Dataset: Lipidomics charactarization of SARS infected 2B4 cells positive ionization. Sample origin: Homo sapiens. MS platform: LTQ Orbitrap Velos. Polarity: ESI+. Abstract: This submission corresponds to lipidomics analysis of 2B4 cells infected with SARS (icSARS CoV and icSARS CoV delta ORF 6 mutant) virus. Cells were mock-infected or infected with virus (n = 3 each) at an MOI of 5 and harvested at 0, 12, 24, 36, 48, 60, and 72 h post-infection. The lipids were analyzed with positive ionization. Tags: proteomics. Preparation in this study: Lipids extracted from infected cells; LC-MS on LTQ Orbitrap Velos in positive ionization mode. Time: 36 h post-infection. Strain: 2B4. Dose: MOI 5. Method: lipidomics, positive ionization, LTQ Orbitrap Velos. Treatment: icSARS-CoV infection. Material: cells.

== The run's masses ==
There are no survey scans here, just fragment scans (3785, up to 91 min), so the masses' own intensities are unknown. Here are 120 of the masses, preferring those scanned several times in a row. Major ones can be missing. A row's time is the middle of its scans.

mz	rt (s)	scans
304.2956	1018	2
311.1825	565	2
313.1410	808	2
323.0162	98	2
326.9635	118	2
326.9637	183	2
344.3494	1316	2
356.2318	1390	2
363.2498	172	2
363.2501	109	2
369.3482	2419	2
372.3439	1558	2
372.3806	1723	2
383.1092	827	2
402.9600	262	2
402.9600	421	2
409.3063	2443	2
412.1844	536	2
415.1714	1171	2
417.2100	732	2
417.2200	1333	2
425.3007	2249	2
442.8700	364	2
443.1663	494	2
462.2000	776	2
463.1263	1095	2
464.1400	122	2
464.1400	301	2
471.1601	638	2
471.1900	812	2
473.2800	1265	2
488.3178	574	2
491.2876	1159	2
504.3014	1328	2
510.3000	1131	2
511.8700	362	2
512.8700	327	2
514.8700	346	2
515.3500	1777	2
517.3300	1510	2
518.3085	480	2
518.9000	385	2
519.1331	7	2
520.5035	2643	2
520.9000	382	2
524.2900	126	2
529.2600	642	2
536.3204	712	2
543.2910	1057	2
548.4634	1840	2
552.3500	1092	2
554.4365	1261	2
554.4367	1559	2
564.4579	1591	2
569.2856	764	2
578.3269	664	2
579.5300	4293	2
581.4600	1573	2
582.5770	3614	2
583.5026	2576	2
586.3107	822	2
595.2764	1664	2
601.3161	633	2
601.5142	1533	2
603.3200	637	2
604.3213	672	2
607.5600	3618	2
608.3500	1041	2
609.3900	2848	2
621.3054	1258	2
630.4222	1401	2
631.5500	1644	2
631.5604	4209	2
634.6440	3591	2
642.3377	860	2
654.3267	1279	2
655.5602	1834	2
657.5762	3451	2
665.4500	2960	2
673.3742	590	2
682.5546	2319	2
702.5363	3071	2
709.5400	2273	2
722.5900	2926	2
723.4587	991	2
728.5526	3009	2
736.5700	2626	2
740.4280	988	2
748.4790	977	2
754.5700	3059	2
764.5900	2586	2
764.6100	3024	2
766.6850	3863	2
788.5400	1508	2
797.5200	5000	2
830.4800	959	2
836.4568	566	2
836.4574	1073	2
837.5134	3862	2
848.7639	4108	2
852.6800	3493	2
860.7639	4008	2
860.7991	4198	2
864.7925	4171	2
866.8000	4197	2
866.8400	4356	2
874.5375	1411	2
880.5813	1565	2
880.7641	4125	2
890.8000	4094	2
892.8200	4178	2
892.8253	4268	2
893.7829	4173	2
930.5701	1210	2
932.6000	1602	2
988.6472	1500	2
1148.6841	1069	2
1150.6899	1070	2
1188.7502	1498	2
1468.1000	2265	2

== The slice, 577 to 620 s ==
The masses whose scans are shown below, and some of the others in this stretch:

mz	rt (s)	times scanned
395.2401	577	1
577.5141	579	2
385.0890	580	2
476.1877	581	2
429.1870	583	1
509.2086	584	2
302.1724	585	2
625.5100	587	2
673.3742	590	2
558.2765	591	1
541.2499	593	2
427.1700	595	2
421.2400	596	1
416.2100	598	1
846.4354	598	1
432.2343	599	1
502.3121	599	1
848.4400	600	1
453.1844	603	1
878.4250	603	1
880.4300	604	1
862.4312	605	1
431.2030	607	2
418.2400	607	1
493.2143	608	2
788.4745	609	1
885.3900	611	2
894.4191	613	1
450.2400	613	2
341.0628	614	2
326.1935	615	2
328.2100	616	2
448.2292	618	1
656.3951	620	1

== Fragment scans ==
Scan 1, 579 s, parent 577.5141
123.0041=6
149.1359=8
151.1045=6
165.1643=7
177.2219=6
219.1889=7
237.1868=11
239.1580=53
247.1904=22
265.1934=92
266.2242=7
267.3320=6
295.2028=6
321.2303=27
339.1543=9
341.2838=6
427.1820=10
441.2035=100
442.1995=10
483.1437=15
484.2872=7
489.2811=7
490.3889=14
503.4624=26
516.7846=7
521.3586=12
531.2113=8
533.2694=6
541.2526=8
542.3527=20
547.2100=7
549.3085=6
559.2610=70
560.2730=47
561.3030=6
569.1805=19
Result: Ion formula C37H69O4+; adduct and structure open. A better scan would help confirm this.

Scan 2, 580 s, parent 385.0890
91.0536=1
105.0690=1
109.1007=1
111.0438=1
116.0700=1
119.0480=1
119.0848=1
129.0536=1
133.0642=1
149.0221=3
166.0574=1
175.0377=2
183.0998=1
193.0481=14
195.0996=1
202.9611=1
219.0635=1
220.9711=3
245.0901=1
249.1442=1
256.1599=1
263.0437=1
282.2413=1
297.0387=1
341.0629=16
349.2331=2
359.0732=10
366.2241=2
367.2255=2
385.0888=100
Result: Best ion formula, uncertain: C20H17O8+. A better scan would help confirm this. Confidence 0.79.
Fragment ions: m/z 91.0536 C7H7+; m/z 119.0480 C8H7O+; m/z 129.0536 C6H9O3+; m/z 149.0221 C8H5O3+; m/z 175.0377 C10H7O3+; m/z 193.0481 C10H9O4+; m/z 219.0635 C12H11O4+; m/z 341.0629 C18H13O7+ (loss of C2H4O); m/z 359.0732 C18H15O8+ (loss of C2H2); m/z 385.0888 C20H17O8+ precursor

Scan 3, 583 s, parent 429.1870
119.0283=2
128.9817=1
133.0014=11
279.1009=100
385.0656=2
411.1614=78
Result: Best ion formula, uncertain: C24H29O7+. A better scan would help confirm this.

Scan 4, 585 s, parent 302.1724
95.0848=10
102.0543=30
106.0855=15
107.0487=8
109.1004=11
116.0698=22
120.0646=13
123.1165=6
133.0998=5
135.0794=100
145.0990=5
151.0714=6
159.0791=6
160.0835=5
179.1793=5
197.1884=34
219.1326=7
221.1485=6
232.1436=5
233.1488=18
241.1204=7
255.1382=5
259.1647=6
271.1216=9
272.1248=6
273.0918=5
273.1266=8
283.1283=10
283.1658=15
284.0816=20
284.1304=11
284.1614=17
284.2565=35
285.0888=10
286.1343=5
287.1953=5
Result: Best ion formula, uncertain: C18H24NO3+. Confidence 0.66.
Fragment ions: m/z 95.0848 C7H11+; m/z 107.0487 C7H7O+; m/z 109.1004 C8H13+; m/z 123.1165 C9H15+; m/z 133.0998 C10H13+; m/z 135.0794 C9H11O+; m/z 159.0791 C11H11O+; m/z 241.1204 C16H17O2+ (loss of C2H7NO); m/z 284.1614 C18H22NO2+ (loss of H2O)

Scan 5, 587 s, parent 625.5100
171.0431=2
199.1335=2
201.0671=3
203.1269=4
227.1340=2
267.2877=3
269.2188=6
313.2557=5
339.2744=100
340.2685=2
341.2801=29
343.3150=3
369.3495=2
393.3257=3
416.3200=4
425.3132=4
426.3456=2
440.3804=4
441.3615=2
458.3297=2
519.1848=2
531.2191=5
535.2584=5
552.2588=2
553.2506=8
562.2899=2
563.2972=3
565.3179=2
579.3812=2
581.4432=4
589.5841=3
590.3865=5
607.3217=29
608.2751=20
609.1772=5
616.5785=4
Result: Best ion formula, uncertain: C39H70NaO4+. Another ion of the same compound would help confirm this. Much of the strong signal is not assigned to this ion.

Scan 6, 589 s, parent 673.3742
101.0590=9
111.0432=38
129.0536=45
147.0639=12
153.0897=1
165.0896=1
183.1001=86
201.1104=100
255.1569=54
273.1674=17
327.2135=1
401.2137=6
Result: Ion C34H57O13+, likely [M+H]+ of C34H56O13; structure open. Confidence 0.81.
Fragment ions: m/z 101.0590 C5H9O2+; m/z 111.0432 C6H7O2+; m/z 129.0536 C6H9O3+; m/z 147.0639 C6H11O4+; m/z 183.1001 C10H15O3+; m/z 201.1104 C10H17O4+; m/z 255.1569 C14H23O4+; m/z 273.1674 C14H25O5+; m/z 401.2137 C20H33O8+

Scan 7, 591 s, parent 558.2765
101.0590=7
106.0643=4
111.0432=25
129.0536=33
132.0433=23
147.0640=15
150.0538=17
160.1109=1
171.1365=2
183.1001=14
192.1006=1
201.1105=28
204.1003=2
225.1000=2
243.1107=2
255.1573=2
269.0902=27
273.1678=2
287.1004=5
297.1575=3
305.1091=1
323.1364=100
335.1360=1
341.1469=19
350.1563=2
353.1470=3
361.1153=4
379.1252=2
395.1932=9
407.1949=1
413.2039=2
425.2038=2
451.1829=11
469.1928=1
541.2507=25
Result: Ion C29H40N3O8+, likely [M+NH4]+ of C29H36N2O8; structure open. Confidence 0.80.
Fragment ions: m/z 101.0590 C5H9O2+; m/z 106.0643 C7H8N+; m/z 111.0432 C6H7O2+; m/z 129.0536 C6H9O3+; m/z 132.0433 C8H6NO+; m/z 147.0640 C6H11O4+; m/z 150.0538 C8H8NO2+; m/z 183.1001 C10H15O3+; m/z 201.1105 C10H17O4+; m/z 269.0902 C15H13N2O3+; m/z 287.1004 C15H15N2O4+; m/z 323.1364 C19H19N2O3+; m/z 341.1469 C19H21N2O4+; m/z 395.1932 C23H27N2O4+; m/z 541.2507 C29H37N2O8+ (loss of NH3)

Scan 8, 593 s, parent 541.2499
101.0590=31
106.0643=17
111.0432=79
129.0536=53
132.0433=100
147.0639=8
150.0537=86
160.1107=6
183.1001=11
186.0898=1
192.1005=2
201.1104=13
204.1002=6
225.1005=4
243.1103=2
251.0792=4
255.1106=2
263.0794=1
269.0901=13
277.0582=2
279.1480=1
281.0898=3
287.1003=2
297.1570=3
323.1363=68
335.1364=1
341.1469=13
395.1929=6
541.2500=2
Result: Comes out with scan 7, and together they fit one molecule, C29H36N2O8, as [M+NH4]+ there and [M+H]+ here. The ion is then C29H37N2O8+.
Fragment ions: m/z 101.0590 C5H9O2+; m/z 106.0643 C7H8N+; m/z 111.0432 C6H7O2+; m/z 129.0536 C6H9O3+; m/z 132.0433 C8H6NO+; m/z 147.0639 C6H11O4+; m/z 150.0537 C8H8NO2+; m/z 160.1107 C11H14N+; m/z 183.1001 C10H15O3+; m/z 201.1104 C10H17O4+; m/z 204.1002 C12H14NO2+; m/z 251.0792 C15H11N2O2+; m/z 269.0901 C15H13N2O3+; m/z 323.1363 C19H19N2O3+; m/z 341.1469 C19H21N2O4+; m/z 395.1929 C23H27N2O4+; m/z 541.2500 C29H37N2O8+ precursor

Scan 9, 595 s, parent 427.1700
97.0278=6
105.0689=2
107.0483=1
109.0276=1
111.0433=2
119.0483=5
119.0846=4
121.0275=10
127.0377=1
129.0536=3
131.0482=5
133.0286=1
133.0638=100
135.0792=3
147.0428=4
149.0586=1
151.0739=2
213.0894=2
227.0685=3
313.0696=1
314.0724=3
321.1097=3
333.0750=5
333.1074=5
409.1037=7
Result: Ranked ion formulas (unconfirmed): C22H28NaO7+ 0.09. Small ions: 97.0278 C5H5O2+.

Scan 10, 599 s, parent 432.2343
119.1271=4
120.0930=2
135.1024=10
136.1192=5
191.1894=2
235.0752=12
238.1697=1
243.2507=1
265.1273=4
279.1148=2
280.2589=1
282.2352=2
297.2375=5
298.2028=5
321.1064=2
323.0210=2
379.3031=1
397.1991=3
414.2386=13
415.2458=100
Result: Best ion formula, uncertain: C24H34NO6+. A better scan would help confirm this. Much of the strong signal is not assigned to this ion.

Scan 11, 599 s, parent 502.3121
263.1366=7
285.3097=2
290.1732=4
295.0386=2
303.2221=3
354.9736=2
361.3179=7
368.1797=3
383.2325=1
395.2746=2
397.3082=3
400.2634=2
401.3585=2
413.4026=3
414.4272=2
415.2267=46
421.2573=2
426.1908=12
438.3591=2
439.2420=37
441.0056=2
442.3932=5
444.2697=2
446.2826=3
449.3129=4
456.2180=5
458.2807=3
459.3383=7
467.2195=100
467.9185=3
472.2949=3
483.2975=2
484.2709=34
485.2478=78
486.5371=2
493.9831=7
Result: Ion formula C29H44NO6+; adduct and structure open. A better scan would help confirm this. Much of the strong signal is not assigned to this ion.

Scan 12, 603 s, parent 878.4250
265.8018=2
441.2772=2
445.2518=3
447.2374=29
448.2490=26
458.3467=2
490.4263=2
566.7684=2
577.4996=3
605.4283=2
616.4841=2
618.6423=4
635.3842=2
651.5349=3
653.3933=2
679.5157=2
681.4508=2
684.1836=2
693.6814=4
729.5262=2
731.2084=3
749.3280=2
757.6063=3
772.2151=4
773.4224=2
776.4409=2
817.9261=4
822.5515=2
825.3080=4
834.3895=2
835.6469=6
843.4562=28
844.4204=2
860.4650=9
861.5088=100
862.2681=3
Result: Best ion formula, uncertain: C48H64NO14+. Another ion of the same compound would help confirm this. Much of the strong signal is not assigned to this ion.

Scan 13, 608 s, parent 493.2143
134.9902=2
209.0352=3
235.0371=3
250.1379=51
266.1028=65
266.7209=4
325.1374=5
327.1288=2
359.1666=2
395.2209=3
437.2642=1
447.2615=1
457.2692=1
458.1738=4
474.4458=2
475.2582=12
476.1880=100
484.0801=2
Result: Ranked ion formulas (unconfirmed): C24H32F2N4O3P+ 0.14. Neutral losses: NH3 to 476.1880.

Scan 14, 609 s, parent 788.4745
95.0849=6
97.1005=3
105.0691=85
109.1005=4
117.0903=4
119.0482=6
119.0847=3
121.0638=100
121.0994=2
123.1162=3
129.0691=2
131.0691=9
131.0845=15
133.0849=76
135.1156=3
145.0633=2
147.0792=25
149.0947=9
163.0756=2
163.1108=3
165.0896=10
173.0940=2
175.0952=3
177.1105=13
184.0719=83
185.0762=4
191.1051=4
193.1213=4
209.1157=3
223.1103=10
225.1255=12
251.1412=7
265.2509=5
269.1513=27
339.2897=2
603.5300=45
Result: Small ions: 149.0947 C10H13O+, 133.0849 C6H13O3+, 131.0845 C10H11+, 131.0691 C6H11O3+, 121.0638 C8H9O+, 105.0691 C8H9+, 95.0849 C7H11+. Possible markers: 133.0849 (polyethylene glycol unit).

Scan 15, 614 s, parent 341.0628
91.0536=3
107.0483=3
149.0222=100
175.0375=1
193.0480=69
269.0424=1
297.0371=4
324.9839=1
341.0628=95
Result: Ion formula C18H13O7+; adduct and structure open. Confidence 0.99. Likely class: Carboxylic acids and derivatives.
Fragment ions: m/z 149.0222 C8H5O3+; m/z 193.0480 C10H9O4+; m/z 341.0628 C18H13O7+ precursor

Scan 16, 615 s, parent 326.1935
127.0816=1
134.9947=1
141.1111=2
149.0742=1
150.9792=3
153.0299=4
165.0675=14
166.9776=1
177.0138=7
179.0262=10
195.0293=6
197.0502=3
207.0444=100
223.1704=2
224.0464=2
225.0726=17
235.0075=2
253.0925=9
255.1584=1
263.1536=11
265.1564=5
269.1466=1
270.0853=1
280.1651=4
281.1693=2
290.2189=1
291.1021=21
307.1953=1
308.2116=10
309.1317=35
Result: Ion formula C17H28NO5+; adduct and structure open. A better scan would help confirm this. Much of the strong signal is not assigned to this ion.

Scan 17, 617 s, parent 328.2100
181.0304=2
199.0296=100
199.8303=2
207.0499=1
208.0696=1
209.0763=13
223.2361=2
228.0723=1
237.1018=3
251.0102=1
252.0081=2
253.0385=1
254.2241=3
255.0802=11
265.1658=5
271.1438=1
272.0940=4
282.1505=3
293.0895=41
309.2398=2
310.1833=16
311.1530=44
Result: Best ion formula, uncertain: C17H30NO5+. A better scan would help confirm this. Much of the strong signal is not assigned to this ion.

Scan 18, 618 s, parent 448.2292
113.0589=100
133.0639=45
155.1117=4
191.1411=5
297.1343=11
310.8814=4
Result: Best ion formula, uncertain: C24H34NO7+. Confidence 0.68.
Fragment ions: m/z 113.0589 C6H9O2+; m/z 133.0639 C9H9O+; m/z 191.1411 C13H19O+; m/z 297.1343 C18H19NO3+•

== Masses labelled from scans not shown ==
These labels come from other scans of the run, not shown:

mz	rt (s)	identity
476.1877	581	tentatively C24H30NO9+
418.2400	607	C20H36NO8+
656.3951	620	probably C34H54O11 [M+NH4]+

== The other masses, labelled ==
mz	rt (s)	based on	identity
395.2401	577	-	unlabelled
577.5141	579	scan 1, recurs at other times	probably C37H69O4+ (perhaps background, or a peak's tail)
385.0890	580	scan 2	tentatively C20H17O8+
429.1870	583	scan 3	tentatively C24H29O7+
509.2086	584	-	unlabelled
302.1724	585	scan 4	tentatively C18H24NO3+
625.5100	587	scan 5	tentatively C39H70NaO4+ (the spectrum may be mixed)
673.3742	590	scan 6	probably C34H56O13 [M+H]+
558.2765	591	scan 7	probably C29H36N2O8 [M+NH4]+
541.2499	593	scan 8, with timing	probably [M+H]+ of the molecule that gives 558.2765 (C29H36N2O8)
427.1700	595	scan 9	unlabelled
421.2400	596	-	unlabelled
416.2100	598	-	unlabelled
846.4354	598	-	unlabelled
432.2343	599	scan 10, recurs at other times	tentatively C24H34NO6+ (the spectrum may be mixed) (perhaps background, or a peak's tail)
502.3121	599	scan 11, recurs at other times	probably C29H44NO6+ (the spectrum may be mixed) (perhaps background, or a peak's tail)
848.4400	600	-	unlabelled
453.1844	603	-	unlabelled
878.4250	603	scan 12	tentatively C48H64NO14+ (the spectrum may be mixed)
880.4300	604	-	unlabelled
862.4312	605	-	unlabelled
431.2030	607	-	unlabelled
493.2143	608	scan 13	unlabelled
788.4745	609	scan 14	unlabelled
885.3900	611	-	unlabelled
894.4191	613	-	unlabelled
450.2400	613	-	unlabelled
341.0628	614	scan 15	C18H13O7+
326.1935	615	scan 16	probably C17H28NO5+ (the spectrum may be mixed)
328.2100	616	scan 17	tentatively C17H30NO5+ (the spectrum may be mixed)
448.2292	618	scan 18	tentatively C24H34NO7+

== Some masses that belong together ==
- At 591 s, 2 masses probably come from one molecule, C29H36N2O8: 558.2765 [M+NH4]+ and 541.2499 [M+H]+.